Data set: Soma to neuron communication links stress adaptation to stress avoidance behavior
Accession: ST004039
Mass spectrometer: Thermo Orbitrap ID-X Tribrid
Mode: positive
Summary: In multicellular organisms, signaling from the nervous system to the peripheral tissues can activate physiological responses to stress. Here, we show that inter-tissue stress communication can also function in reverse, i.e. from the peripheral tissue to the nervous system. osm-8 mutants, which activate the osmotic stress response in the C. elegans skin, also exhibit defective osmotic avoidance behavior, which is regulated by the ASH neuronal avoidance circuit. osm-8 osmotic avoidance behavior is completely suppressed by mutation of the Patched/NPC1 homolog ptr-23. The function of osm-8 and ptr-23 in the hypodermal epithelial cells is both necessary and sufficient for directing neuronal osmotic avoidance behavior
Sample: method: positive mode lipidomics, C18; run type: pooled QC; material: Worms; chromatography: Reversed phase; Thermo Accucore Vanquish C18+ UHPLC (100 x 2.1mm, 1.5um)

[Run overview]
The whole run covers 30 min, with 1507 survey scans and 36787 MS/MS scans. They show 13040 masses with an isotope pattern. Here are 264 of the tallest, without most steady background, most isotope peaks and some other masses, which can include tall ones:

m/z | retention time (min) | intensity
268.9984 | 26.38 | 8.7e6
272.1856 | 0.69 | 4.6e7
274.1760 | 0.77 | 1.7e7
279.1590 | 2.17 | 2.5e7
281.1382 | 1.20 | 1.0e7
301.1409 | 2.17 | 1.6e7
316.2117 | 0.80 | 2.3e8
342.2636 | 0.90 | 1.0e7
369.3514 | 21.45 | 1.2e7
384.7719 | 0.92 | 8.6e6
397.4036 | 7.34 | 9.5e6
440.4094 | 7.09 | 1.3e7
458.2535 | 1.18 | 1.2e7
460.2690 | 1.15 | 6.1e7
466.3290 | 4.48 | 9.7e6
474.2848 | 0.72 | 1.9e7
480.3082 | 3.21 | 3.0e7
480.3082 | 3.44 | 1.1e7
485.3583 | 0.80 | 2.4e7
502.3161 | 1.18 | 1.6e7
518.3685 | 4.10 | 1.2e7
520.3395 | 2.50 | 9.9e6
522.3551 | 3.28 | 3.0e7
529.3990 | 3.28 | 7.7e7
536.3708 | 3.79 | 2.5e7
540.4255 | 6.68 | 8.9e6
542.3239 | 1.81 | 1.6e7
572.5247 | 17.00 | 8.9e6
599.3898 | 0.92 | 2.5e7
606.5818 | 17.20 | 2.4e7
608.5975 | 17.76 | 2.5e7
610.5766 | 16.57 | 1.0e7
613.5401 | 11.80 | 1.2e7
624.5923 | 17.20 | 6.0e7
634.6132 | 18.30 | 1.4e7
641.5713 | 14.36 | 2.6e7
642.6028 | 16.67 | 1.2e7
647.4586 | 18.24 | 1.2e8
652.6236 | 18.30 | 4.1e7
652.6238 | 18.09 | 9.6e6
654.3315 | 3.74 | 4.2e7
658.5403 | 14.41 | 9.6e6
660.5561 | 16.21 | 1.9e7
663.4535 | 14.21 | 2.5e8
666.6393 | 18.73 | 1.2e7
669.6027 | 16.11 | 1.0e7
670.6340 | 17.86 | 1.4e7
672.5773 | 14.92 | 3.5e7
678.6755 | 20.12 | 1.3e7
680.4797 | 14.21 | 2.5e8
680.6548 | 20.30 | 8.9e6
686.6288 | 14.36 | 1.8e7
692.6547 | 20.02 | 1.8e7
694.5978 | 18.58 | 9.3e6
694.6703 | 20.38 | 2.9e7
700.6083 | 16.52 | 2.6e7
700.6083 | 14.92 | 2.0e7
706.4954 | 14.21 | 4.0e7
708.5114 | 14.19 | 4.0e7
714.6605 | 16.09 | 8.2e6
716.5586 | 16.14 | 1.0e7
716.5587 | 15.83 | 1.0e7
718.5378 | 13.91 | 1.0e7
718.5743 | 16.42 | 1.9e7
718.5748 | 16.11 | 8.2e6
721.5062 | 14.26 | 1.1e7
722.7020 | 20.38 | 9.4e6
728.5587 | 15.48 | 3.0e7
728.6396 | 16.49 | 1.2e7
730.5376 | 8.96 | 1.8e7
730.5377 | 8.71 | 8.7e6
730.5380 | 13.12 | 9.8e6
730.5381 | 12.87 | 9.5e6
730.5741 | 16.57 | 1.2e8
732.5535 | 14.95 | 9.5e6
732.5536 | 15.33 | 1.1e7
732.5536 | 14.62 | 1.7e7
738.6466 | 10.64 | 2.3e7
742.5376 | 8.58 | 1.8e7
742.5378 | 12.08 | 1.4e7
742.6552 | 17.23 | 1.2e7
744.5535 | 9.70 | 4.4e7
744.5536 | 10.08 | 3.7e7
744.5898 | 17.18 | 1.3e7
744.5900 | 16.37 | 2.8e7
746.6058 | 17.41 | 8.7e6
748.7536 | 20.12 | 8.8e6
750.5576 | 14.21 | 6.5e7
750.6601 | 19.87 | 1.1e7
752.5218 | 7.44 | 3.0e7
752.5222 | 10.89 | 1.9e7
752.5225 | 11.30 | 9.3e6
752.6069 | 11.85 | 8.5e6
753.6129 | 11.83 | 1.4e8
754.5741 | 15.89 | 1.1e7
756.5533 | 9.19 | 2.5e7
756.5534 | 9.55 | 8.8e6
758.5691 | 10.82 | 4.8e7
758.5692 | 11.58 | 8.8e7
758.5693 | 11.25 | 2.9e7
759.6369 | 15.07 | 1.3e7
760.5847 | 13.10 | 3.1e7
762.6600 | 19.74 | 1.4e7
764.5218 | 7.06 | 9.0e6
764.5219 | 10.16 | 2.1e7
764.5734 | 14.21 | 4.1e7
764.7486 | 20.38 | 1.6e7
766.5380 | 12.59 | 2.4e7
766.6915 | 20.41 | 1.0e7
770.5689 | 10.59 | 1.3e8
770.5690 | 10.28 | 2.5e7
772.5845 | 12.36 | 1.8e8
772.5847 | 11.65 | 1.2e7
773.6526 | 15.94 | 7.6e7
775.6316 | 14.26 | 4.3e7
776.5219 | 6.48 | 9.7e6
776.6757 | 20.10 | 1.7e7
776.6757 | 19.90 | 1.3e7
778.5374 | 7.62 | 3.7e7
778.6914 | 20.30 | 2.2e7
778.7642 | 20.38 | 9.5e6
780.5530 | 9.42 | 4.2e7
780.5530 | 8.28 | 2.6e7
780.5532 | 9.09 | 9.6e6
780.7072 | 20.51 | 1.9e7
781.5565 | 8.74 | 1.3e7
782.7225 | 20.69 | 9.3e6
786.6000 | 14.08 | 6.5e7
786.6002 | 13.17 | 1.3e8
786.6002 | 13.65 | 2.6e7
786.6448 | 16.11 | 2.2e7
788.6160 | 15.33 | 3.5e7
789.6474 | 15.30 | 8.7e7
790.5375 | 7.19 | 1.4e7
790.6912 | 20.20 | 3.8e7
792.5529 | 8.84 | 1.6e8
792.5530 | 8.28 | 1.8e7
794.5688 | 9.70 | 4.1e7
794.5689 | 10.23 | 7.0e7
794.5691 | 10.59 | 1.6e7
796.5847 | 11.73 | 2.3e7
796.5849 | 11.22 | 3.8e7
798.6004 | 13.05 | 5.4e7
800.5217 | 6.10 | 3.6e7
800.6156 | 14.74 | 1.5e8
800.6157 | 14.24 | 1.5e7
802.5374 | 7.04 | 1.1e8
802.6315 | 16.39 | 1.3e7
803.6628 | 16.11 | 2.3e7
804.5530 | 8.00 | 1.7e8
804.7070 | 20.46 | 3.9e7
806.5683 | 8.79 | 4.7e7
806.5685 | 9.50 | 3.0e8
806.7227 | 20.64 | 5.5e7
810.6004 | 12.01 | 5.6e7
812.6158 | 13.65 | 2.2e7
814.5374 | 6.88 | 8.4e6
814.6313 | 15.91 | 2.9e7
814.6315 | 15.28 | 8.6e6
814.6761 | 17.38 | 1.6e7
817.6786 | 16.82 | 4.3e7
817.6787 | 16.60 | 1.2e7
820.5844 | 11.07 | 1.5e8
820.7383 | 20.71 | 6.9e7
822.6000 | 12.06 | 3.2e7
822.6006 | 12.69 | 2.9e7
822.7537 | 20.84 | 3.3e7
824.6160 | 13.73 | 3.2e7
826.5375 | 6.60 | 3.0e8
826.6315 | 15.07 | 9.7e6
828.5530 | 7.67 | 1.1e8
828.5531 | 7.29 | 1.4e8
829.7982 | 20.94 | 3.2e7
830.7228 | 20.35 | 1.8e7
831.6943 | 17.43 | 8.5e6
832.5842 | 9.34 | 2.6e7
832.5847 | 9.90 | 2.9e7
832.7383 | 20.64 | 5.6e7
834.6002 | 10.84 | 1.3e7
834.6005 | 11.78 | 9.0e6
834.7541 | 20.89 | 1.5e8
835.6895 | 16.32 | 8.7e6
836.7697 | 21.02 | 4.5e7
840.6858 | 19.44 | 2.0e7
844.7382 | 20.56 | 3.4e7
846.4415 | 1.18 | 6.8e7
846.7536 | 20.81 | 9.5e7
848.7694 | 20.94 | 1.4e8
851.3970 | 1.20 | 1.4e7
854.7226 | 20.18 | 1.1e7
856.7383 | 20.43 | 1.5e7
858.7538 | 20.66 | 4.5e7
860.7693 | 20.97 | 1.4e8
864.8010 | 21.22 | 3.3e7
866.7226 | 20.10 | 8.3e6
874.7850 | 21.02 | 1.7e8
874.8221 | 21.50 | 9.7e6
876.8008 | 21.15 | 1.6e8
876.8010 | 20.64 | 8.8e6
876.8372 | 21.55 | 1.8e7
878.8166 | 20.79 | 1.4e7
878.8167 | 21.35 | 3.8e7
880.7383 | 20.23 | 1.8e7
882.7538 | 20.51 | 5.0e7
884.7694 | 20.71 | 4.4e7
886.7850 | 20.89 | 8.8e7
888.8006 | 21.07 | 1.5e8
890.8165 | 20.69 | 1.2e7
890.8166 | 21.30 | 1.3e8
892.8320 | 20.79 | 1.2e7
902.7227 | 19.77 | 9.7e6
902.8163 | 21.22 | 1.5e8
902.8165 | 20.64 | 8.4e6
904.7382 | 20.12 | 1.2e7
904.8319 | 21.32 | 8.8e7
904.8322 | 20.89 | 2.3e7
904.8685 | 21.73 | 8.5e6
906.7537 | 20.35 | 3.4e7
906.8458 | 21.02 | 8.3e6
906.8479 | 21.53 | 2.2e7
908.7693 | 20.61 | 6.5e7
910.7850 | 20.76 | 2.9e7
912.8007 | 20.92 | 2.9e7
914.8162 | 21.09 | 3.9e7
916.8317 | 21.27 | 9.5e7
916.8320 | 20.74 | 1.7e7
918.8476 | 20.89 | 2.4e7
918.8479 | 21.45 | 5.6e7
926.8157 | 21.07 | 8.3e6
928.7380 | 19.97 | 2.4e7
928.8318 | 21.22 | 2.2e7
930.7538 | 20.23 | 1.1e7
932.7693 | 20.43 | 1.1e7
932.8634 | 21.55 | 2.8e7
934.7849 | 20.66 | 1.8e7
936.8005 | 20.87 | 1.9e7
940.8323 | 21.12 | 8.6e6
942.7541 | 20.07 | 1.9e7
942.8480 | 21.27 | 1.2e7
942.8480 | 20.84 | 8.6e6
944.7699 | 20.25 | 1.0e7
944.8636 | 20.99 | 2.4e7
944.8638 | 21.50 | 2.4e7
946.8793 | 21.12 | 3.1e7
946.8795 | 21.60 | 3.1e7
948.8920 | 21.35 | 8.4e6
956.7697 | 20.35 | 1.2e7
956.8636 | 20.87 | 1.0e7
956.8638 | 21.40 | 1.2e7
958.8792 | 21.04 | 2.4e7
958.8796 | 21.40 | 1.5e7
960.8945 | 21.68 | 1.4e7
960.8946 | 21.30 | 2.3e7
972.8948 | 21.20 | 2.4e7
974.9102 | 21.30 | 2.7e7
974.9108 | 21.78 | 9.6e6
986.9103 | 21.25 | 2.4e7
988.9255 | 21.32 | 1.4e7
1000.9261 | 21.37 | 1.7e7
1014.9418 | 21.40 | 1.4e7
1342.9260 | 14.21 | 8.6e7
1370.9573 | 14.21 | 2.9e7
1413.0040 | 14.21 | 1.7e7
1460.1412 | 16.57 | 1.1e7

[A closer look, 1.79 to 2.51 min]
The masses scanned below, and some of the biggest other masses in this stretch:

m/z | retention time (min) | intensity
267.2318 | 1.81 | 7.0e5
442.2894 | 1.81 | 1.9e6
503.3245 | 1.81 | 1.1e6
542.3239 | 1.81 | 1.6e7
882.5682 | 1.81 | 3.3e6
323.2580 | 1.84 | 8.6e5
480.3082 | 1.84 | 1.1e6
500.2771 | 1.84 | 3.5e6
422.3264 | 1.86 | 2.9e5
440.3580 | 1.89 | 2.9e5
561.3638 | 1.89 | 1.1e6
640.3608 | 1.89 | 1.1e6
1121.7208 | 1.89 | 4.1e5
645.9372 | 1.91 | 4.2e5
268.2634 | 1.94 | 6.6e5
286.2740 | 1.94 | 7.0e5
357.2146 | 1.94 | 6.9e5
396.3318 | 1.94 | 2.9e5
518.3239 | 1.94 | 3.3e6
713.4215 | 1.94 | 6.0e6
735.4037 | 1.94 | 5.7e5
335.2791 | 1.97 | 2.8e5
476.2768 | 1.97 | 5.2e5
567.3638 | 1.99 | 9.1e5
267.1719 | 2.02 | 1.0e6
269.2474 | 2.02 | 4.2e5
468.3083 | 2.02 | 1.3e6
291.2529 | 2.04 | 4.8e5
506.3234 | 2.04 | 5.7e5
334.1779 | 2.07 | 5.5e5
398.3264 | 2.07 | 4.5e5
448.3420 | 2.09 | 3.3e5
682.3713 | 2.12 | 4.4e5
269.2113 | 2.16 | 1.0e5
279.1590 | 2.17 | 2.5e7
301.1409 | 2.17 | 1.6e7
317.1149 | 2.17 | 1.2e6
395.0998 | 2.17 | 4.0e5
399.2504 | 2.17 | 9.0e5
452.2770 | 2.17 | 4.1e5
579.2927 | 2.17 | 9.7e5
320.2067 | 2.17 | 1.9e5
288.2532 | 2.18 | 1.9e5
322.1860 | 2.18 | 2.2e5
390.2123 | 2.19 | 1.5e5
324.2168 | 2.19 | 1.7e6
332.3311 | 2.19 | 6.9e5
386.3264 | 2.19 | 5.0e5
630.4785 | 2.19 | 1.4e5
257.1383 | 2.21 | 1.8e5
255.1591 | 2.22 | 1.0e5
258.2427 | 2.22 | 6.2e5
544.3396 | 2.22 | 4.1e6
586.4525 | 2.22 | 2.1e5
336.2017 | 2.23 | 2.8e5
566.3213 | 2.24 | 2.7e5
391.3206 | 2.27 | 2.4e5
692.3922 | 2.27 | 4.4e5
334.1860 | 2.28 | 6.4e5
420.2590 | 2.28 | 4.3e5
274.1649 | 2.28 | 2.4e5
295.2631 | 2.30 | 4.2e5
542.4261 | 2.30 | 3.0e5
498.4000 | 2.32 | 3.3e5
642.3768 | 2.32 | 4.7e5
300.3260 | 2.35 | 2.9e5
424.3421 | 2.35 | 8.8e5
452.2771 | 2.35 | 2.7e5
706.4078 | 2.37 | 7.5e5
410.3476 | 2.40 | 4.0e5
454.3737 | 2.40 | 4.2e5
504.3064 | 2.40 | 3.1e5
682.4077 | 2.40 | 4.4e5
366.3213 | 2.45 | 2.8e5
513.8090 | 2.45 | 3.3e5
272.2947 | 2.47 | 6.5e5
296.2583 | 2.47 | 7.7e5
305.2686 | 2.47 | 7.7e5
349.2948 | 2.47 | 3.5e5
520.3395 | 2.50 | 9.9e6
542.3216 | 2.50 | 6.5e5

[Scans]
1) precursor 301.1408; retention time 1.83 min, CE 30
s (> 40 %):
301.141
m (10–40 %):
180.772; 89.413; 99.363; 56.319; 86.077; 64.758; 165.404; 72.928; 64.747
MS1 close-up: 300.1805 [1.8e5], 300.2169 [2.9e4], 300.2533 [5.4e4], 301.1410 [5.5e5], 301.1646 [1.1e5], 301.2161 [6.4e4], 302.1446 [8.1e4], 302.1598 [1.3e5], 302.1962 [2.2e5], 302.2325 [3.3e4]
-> Composition C16H22NaO4+; not identified further. A better scan would help confirm this. Some main peaks are unassigned, so the spectrum may be mixed.

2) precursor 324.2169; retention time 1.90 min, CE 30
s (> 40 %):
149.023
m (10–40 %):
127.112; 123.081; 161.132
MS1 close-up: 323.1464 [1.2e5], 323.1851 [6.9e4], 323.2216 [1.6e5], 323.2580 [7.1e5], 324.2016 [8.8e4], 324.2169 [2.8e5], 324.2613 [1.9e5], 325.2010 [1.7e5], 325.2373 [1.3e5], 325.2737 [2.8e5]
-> Composition C18H30NO4+; not identified further. Confidence 1.00.
Peak assignments:
123.081 C8H11O+
127.112 C8H15O+ loss of C10H15NO3
149.023 C8H5O3+
161.132 C12H17+ loss of C6H13NO4

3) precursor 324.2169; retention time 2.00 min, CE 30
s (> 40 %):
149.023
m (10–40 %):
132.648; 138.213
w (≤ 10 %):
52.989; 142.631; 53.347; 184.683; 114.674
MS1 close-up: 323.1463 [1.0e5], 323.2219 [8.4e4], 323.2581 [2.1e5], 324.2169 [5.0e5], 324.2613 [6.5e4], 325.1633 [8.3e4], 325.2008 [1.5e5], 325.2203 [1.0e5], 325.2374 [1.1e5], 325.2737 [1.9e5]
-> Likely formula C18H26O4 ([M+NH4]+, ion C18H30NO4+). Confidence 0.93. Likely class: Benzene and substituted derivatives. A better scan would help confirm this.
Peak assignments:
149.023 C8H5O3+
Candidates for C18H26O4 [M+NH4]+, with the chance of each:
Dipentyl phthalate, CCCCCOC(=O)c1ccccc1C(=O)OCCCCC, p=14%
1-O-butyl 2-O-hexyl benzene-1,2-dicarboxylate, CCCCCCOC(=O)c1ccccc1C(=O)OCCCC, p=11%
CCCCOC(=O)c1ccccc1C(=O)OC(CC)C(C)C, p=6%
1-O-butyl 2-O-hexan-3-yl benzene-1,2-dicarboxylate, CCCCOC(=O)c1ccccc1C(=O)OC(CC)CCC, p=5%
CCCCOC(=O)c1ccccc1C(=O)OCC(CC)CC, p=4%
not listed, p=60%

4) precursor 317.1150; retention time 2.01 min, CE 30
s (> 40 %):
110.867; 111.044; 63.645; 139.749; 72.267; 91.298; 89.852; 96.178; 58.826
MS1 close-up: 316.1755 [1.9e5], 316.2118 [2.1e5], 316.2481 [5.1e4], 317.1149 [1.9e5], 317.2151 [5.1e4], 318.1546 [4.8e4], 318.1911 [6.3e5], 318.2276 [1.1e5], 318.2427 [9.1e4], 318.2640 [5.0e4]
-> Appears at about the same time as scan 1, and the two masses fit one molecule, C16H22O4, as [M+Na]+ there and [M+K]+ here. That would make the ion C16H22KO4+.

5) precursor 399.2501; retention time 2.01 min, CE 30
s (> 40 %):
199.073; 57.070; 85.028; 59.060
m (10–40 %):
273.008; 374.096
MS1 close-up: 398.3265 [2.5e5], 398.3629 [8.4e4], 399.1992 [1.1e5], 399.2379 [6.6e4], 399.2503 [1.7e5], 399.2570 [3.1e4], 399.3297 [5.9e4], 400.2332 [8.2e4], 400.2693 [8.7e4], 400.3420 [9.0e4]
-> [M+H]+ of C18H39O7P; best candidate, uncertain: Tri(butoxyethyl)phosphate, CCCCOCCOP(=O)(OCCOCCCC)OCCOCCCC. Confidence 0.64. The spectrum may be mixed.
Peak assignments:
57.070 C4H9+
85.028 C4H5O2+
199.073 C6H16O5P+
Candidates for C18H39O7P [M+H]+, with the chance of each:
Tri(butoxyethyl)phosphate, CCCCOCCOP(=O)(OCCOCCCC)OCCOCCCC, p=64%
not listed, p=36%

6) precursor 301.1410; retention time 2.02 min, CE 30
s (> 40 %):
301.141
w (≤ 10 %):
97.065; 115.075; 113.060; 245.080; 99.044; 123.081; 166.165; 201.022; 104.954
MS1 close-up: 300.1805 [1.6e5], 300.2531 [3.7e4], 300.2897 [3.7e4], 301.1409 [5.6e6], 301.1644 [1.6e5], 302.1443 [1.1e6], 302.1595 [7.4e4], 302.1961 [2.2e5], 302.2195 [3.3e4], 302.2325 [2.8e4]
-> Tentative composition C16H22NaO4+. Confidence 0.66.
Peak assignments:
97.065 C6H9O+
99.044 C5H7O2+
113.060 C6H9O2+ loss of C10H13NaO2
115.075 C6H11O2+ loss of C10H11NaO2
123.081 C8H11O+ loss of C8H11NaO3
301.141 precursor
Candidates for C16H22O4 [M+Na]+, with the chance of each:
Dibutyl phthalate, CCCCOC(=O)c1ccccc1C(=O)OCCCC, p=45%
not listed, p=55%

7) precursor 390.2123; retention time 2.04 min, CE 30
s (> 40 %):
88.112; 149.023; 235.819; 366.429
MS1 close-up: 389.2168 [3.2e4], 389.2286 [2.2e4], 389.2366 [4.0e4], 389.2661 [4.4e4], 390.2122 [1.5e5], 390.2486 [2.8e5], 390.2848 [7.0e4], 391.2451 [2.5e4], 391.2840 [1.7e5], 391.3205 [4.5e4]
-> Tentative composition C18H32NO8+. A better scan would help confirm this. Confidence 0.87. The spectrum may be mixed.
Peak assignments:
88.112 C5H14N+
149.023 C8H5O3+

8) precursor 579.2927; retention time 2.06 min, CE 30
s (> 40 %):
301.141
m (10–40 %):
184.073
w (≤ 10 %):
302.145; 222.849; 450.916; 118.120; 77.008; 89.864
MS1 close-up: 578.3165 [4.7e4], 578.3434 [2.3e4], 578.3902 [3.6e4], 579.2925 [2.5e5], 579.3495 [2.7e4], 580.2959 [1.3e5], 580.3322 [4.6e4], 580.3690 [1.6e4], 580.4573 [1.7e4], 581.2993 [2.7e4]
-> This mass peaks at the same time as that of scan 1, and together they fit one molecule, C16H22O4, as [M+Na]+ there and [2M+Na]+ here. That would make the ion C32H44NaO8+.
Peak assignments:
301.141 C16H22NaO4+

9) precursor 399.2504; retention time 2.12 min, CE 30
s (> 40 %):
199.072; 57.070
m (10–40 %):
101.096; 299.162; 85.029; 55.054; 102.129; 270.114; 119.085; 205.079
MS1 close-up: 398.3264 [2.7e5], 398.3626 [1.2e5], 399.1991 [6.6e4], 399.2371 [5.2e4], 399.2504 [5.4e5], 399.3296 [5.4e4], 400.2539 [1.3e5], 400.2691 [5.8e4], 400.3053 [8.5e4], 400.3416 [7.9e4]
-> [M+H]+ of C18H39O7P: Tri(butoxyethyl)phosphate, CCCCOCCOP(=O)(OCCOCCCC)OCCOCCCC. Confidence 0.92. Likely class: Organic phosphoric acids and derivatives.
Peak assignments:
55.054 C4H7+
57.070 C4H9+ from *CCCC
85.029 C4H5O2+
101.096 C6H13O+ from *CCOCCCC
119.085 C9H11+
199.072 C6H16O5P+
299.162 C12H28O6P+ from *OP(=O)(OCCOCCCC)OCCOCCCC
Candidates for C18H39O7P [M+H]+, with the chance of each:
Tri(butoxyethyl)phosphate, CCCCOCCOP(=O)(OCCOCCCC)OCCOCCCC, p=92%
not listed, p=8%

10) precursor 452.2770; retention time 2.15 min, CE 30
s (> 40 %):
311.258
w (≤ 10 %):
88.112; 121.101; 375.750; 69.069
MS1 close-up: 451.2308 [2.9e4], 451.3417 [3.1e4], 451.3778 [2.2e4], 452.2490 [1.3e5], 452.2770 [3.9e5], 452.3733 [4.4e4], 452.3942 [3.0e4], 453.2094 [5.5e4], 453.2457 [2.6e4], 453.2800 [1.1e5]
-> [M+H]+ of LPE 16:1, C21H42NO7P (rule-based lipid annotation). Double-bond position and branching are not determined.
Peak assignments:
69.069 C5H9+
88.112 C5H14N+
121.101 C9H13+
311.258 C19H35O3+ loss of C2H8NO4P

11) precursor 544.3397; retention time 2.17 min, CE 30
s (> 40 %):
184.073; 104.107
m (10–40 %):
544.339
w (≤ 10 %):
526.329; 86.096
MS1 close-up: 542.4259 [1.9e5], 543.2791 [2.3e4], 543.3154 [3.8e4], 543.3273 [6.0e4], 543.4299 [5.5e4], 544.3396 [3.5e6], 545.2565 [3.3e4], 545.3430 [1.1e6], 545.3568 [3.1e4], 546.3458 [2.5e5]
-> Lipid: LPC 20:4 (C28H50NO7P, [M+H]+). The chain is known only by its carbons and double bonds.
Peak assignments:
86.096 C5H12N+
104.107 C5H14NO+
184.073 C5H15NO4P+
526.329 C28H49NO6P+ loss of H2O
544.339 precursor

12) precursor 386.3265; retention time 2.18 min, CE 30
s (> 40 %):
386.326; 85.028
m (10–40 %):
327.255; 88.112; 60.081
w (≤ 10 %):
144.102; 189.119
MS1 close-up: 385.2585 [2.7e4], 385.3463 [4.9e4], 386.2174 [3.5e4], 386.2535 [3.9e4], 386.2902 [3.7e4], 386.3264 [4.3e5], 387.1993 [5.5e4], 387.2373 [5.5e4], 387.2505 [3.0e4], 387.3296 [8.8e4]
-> Composition C22H44NO4+; not identified further. Confidence 1.00.
Peak assignments:
60.081 C3H10N+
85.028 C4H5O2+
88.112 C5H14N+
144.102 C7H14NO2+
386.326 precursor

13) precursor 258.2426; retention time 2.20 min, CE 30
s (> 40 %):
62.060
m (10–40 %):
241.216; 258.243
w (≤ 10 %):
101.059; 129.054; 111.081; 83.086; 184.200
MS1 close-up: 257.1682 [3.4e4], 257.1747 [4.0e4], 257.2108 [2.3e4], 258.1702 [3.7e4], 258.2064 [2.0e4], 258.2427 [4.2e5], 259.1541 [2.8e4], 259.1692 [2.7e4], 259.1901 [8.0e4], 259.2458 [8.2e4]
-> N-acylethanolamine; NAE 13:0; C15H31NO2; [M+H]+. Branching and the place of the chain on the backbone are not determined.
Peak assignments:
62.060 C2H8NO+ loss of C13H24O
83.086 C6H11+ loss of C9H21NO2
101.059 C5H9O2+ loss of C10H23N
111.081 C7H11O+
241.216 C15H29O2+ loss of NH3
258.243 precursor

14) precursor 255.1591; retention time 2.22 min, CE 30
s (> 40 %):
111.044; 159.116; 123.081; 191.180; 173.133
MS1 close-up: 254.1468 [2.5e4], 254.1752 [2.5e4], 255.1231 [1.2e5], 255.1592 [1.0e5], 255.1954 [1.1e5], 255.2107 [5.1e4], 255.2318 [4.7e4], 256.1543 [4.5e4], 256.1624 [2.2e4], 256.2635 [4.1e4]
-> Composition C14H23O4+; not identified further. A better scan would help confirm this. Confidence 0.94. The spectrum may be mixed.
Peak assignments:
111.044 C6H7O2+ loss of C8H16O2
123.081 C8H11O+ loss of C6H12O3
159.116 C12H15+

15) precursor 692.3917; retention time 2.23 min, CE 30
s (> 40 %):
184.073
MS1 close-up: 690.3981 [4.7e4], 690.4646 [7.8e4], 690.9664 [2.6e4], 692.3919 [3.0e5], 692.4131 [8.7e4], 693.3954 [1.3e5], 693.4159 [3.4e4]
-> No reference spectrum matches. Tentative formulas, best first: C37H59NO9P+ 0.60. The first would be C37H58NO9P as [M+H]+.

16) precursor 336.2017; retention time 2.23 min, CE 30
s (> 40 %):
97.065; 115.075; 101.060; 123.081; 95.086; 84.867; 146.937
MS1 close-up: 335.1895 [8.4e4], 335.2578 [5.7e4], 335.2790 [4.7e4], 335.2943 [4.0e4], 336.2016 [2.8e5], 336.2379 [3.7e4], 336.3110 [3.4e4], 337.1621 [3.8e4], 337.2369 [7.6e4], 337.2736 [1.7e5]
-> Composition C15H30NO7+; not identified further. Confidence 0.95.
Peak assignments:
95.086 C7H11+
97.065 C6H9O+
101.060 C5H9O2+
115.075 C6H11O2+
123.081 C8H11O+
Candidates for C15H26O7 [M+NH4]+, with the chance of each:
CC1(C)OCC(COCC(=O)COCC2COC(C)(C)O2)O1, p=3%
COC1CC(OC2CCC(O)C(C)O2)C(OC(C)=O)C(C)O1, p=3%
CC1(C)OCC(C2OC(C)(C)OC2C2OC(C)(C)OC2O)O1, p=3%
1,3-bis[(2,2-dimethyl-1,3-dioxan-5-yl)oxy]propan-2-one, CC1(C)OCC(OCC(=O)COC2COC(C)(C)OC2)CO1, p=3%
not listed, p=88%

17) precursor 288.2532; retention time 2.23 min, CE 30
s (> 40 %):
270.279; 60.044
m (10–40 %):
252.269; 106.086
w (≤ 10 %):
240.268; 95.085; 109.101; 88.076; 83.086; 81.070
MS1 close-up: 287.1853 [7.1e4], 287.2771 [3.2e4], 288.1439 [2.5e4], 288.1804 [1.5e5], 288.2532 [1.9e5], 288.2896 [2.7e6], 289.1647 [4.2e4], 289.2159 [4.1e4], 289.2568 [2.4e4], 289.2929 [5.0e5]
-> Composition C16H34NO3+; not identified further. Some main peaks are unassigned, so the spectrum may be mixed. The spectrum may be mixed.

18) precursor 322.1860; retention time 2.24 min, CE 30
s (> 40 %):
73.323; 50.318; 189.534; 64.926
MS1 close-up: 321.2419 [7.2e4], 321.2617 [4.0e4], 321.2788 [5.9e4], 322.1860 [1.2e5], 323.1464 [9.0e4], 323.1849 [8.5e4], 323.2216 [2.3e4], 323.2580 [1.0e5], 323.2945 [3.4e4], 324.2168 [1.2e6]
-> Tentative composition C14H28NO7+. Another ion of the same compound would help confirm this. Some main peaks are unassigned, so the spectrum may be mixed.

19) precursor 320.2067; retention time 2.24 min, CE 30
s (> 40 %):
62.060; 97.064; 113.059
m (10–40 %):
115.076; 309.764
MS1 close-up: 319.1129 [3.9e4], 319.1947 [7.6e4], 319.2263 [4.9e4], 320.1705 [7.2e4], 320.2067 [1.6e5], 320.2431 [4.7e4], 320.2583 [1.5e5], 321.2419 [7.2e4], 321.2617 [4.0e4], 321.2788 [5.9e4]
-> Composition C15H30NO6+; not identified further. Confidence 0.96.
Peak assignments:
62.060 C2H8NO+
97.064 C6H9O+
113.059 C6H9O2+
115.076 C6H11O2+

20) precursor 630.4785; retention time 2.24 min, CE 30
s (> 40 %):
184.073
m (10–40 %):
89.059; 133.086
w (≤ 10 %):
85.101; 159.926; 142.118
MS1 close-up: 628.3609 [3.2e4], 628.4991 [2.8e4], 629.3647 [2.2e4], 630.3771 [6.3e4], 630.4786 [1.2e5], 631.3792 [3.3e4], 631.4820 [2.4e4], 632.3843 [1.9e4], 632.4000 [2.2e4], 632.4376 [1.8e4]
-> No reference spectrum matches. No formula scored well. By mass alone: 133.086 C6H13O3+, 89.059 C4H9O2+, 85.101 C6H13+.

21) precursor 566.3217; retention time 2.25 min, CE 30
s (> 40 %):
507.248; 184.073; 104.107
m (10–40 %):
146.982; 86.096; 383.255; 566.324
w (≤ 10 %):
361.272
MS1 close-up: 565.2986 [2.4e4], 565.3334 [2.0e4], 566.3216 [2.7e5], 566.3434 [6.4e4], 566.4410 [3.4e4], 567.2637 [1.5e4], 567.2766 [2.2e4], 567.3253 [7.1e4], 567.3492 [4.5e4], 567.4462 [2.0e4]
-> Elutes with scan 11, and the two masses fit one molecule, C28H50NO7P, as [M+H]+ there and [M+Na]+ here. So this ion is probably C28H50NNaO7P+.
Peak assignments:
86.096 C5H12N+
104.107 C5H14NO+
146.982 C2H5NaO4P+
507.248 C25H41NaO7P+ loss of C3H9N
566.324 precursor

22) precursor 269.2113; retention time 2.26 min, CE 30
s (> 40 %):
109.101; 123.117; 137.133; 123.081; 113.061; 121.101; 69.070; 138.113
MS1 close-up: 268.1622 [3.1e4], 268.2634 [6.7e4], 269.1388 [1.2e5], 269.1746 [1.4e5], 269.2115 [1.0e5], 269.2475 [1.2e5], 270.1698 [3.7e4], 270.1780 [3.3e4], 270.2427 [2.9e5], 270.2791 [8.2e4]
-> Tentative composition C16H29O3+. Confidence 0.72. The spectrum may be mixed.
Peak assignments:
69.070 C5H9+
109.101 C8H13+ loss of C8H16O3
121.101 C9H13+ loss of C7H16O3
123.081 C8H11O+ loss of C8H18O2
123.117 C9H15+ loss of C7H14O3
137.133 C10H17+ loss of C6H12O3

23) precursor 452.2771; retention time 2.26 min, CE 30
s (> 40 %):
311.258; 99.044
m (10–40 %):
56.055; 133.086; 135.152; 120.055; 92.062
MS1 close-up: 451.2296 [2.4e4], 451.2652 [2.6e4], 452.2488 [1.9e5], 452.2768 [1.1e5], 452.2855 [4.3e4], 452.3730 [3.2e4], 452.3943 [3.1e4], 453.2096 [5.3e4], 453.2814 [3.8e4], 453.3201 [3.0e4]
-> A weak lead: LPE 16:1, C21H42NO7P, [M+H]+. Confidence 0.69. The spectrum may be mixed.
Peak assignments:
99.044 C5H7O2+
133.086 C6H13O3+
311.258 C19H35O3+ loss of C2H8NO4P

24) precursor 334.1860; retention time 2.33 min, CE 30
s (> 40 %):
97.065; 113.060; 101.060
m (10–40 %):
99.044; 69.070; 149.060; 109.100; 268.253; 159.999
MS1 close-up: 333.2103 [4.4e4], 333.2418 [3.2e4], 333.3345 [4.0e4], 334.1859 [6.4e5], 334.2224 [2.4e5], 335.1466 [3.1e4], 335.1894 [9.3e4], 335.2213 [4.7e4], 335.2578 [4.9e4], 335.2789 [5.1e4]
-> Tentative composition C15H28NO7+. Confidence 0.74.
Peak assignments:
69.070 C5H9+
97.065 C6H9O+
99.044 C5H7O2+
101.060 C5H9O2+
109.100 C8H13+
113.060 C6H9O2+
149.060 C9H9O2+

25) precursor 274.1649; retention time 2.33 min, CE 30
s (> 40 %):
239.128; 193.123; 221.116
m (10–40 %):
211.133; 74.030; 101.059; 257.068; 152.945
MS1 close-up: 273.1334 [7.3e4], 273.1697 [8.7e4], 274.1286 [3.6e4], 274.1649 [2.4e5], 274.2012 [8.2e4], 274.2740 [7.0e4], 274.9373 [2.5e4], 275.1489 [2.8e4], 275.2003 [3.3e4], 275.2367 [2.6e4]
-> Likely formula C13H20O5 ([M+NH4]+, ion C13H24NO5+). Confidence 0.93.
Peak assignments:
101.059 C5H9O2+ loss of C8H15NO3
211.133 C12H19O3+ loss of CH5NO2
221.116 C13H17O3+ loss of 2 H2O + NH3
239.128 C13H19O4+ loss of H2O + NH3

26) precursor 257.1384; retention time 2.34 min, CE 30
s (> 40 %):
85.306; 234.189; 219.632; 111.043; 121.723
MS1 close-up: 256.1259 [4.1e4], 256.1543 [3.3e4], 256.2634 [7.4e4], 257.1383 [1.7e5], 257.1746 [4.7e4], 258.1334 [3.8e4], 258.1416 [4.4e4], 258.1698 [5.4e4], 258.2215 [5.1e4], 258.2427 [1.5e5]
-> Composition C13H21O5+; not identified further. Another ion of the same compound would help confirm this. Some main peaks are unassigned, so the spectrum may be mixed.

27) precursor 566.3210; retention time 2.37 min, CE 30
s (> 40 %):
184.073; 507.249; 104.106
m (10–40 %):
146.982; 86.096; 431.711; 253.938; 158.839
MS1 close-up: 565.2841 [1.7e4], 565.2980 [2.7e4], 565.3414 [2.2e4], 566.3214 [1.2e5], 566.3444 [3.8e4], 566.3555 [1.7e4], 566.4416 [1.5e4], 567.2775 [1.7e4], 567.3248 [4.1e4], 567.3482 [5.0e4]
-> Elutes with scan 11, and the two masses fit one molecule, C28H50NO7P, as [M+H]+ there and [M+Na]+ here. That would make the ion C28H50NNaO7P+.
Peak assignments:
86.096 C5H12N+
104.106 C5H14NO+
146.982 C2H5NaO4P+
507.249 C25H41NaO7P+ loss of C3H9N

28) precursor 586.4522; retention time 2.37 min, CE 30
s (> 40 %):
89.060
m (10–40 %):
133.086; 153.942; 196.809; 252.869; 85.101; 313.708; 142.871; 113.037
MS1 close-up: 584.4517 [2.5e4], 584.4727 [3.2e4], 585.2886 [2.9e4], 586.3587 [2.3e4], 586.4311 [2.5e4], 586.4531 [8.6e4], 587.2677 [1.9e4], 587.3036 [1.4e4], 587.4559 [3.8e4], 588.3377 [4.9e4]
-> Likely formula C29H60O10 ([M+NH4]+, ion C29H64NO10+). Confidence 0.70.
Peak assignments:
85.101 C6H13+
89.060 C4H9O2+
133.086 C6H13O3+
Candidates for C29H60O10 [M+NH4]+, with the chance of each:
CCCCCCCCCCCOCCOCCOCCOCCOCCOCCOCCOCCOCCO, p=40%
not listed, p=60%

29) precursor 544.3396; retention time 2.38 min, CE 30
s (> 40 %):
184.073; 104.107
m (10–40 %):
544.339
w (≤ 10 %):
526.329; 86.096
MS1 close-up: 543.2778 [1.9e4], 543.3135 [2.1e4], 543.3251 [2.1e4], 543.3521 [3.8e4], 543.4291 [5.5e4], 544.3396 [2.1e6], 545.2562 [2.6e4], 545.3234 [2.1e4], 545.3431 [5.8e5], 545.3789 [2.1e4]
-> Lipid: LPC 20:4 (C28H50NO7P, [M+H]+).
Peak assignments:
86.096 C5H12N+
104.107 C5H14NO+
184.073 C5H15NO4P+
526.329 C28H49NO6P+ loss of H2O
544.339 precursor

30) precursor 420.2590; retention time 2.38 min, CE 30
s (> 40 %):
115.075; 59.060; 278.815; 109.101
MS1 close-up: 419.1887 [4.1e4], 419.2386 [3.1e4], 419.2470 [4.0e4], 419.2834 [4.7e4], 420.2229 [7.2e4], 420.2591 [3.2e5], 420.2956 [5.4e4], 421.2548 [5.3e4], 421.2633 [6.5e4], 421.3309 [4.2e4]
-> Tentative composition C20H38NO8+. A better scan would help confirm this. Confidence 0.88.
Peak assignments:
109.101 C8H13+
115.075 C6H11O2+

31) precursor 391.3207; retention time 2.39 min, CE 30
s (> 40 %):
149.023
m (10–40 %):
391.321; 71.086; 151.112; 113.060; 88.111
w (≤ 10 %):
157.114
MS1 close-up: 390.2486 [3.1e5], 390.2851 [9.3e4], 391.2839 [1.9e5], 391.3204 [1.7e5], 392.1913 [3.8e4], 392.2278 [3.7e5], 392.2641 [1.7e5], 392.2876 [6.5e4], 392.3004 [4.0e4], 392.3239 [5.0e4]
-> Composition C25H43O3+; not identified further. A better scan would help confirm this. The spectrum may be mixed.

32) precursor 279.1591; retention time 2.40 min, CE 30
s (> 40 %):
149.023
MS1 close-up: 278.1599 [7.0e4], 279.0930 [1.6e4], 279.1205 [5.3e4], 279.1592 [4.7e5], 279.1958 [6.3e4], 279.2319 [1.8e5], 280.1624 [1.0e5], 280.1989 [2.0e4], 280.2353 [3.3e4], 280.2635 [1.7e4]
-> This mass peaks at the same time as that of scan 1, and the two masses fit one molecule, C16H22O4, as [M+Na]+ there and [M+H]+ here. That would make the ion C16H23O4+.
Peak assignments:
149.023 C8H5O3+ loss of C8H18O

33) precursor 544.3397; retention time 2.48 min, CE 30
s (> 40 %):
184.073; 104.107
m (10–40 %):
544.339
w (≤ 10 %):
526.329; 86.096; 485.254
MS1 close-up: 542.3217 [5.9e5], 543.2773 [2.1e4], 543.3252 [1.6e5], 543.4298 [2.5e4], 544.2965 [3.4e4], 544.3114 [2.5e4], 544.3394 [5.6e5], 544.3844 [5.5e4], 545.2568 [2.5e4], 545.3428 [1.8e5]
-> LPC 20:4, C28H50NO7P, [M+H]+; lysophosphatidylcholine by its class-specific fragments. The chain is known only by its carbons and double bonds.
Peak assignments:
86.096 C5H12N+
104.107 C5H14NO+
184.073 C5H15NO4P+
526.329 C28H49NO6P+ loss of H2O
544.339 precursor

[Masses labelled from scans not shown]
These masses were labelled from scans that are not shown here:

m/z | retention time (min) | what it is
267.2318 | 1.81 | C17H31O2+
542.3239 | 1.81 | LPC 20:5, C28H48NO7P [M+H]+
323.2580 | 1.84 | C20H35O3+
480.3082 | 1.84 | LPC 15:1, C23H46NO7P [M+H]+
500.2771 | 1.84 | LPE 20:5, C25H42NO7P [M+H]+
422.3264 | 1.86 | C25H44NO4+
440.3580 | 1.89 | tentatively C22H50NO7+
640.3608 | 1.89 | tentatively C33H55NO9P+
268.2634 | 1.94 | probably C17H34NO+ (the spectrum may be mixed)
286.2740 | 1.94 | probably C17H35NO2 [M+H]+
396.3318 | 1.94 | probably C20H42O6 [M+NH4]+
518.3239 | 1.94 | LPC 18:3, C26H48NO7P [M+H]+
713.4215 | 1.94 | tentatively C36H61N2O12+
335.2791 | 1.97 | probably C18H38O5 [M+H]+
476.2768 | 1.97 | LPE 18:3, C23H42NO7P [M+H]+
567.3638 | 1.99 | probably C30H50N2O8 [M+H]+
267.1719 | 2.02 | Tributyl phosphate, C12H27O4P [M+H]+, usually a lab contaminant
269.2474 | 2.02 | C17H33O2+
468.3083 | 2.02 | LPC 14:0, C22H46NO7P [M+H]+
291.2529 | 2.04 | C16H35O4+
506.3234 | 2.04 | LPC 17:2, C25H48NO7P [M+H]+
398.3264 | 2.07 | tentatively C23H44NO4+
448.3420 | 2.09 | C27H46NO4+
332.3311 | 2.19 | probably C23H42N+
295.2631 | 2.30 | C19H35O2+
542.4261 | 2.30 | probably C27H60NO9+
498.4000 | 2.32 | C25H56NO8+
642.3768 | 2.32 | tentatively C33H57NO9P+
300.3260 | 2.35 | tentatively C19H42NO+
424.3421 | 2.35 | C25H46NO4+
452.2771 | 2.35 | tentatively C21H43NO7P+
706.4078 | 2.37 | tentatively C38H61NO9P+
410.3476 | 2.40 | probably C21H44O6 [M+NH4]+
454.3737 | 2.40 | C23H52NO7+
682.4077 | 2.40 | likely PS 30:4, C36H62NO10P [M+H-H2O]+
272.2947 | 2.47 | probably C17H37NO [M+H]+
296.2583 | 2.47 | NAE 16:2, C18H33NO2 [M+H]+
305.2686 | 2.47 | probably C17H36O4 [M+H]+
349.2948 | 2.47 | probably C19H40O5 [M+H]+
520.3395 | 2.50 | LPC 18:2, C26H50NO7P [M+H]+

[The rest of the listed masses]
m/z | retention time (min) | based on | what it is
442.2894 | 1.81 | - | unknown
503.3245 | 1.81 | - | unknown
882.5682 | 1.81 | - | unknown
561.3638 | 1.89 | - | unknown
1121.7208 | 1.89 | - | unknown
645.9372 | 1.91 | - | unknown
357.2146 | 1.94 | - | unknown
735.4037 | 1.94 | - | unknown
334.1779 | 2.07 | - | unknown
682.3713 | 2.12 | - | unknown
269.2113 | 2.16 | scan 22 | tentatively C16H29O3+ (the spectrum may be mixed)
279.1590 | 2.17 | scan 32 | probably C16H22O4 [M+H]+
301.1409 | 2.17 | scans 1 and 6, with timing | probably [M+Na]+ of the molecule that gives 279.1590 (C16H22O4)
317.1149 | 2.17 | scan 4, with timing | probably [M+K]+ of the molecule that gives 279.1590 (C16H22O4)
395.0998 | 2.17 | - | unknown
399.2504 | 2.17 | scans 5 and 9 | Tri(butoxyethyl)phosphate, C18H39O7P [M+H]+, usually a lab contaminant
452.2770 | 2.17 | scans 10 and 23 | LPE 16:1, C21H42NO7P [M+H]+
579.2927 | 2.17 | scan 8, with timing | probably [2M+Na]+ of the molecule that gives 279.1590 (C16H22O4)
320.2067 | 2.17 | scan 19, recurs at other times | C15H30NO6+ (perhaps background, or a peak's tail)
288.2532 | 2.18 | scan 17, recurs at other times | probably C16H34NO3+ (the spectrum may be mixed) (perhaps background, or a peak's tail)
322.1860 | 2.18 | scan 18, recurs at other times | tentatively C14H28NO7+ (the spectrum may be mixed) (perhaps background, or a peak's tail)
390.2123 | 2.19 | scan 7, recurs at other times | tentatively C18H32NO8+ (the spectrum may be mixed) (perhaps background, or a peak's tail)
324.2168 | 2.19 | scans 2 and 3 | probably C18H26O4 [M+NH4]+
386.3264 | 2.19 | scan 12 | C22H44NO4+
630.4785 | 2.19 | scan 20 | unknown
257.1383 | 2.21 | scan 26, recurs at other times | probably C13H21O5+ (the spectrum may be mixed) (perhaps background, or a peak's tail)
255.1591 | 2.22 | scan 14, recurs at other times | probably C14H23O4+ (the spectrum may be mixed) (perhaps background, or a peak's tail)
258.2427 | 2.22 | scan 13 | NAE 13:0, C15H31NO2 [M+H]+
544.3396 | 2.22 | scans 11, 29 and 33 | LPC 20:4, C28H50NO7P [M+H]+
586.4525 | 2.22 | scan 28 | probably C29H60O10 [M+NH4]+
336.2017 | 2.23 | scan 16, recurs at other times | C15H30NO7+ (perhaps background, or a peak's tail)
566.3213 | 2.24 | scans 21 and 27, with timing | probably [M+Na]+ of the molecule that gives 544.3396 (LPC 20:4)
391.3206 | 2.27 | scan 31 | probably C25H43O3+ (the spectrum may be mixed)
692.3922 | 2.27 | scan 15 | unknown
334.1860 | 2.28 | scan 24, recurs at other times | tentatively C15H28NO7+ (perhaps background, or a peak's tail)
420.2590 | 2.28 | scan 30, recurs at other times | tentatively C20H38NO8+ (perhaps background, or a peak's tail)
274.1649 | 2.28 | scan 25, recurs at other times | probably C13H20O5 [M+NH4]+ (perhaps background, or a peak's tail)
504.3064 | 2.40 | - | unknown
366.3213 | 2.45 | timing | probably [M+NH4]+ of the molecule that gives 349.2948 (C19H40O5)
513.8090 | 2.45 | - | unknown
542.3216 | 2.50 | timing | probably [M+Na]+ of the molecule that gives 520.3395 (LPC 18:2)

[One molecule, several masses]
- At 2.17 min, 4 masses probably come from one molecule, C16H22O4: 279.1590 [M+H]+, 301.1409 [M+Na]+, 317.1149 [M+K]+ and 579.2927 [2M+Na]+.
- At 2.22 min, 2 masses probably come from one molecule, LPC 20:4 (C28H50NO7P): 544.3396 [M+H]+ and 566.3213 [M+Na]+.
- At 2.47 min, 2 masses probably come from one molecule, C19H40O5: 349.2948 [M+H]+ and 366.3213 [M+NH4]+.
- At 2.50 min, 2 masses probably come from one molecule, LPC 18:2 (C26H50NO7P): 520.3395 [M+H]+ and 542.3216 [M+Na]+.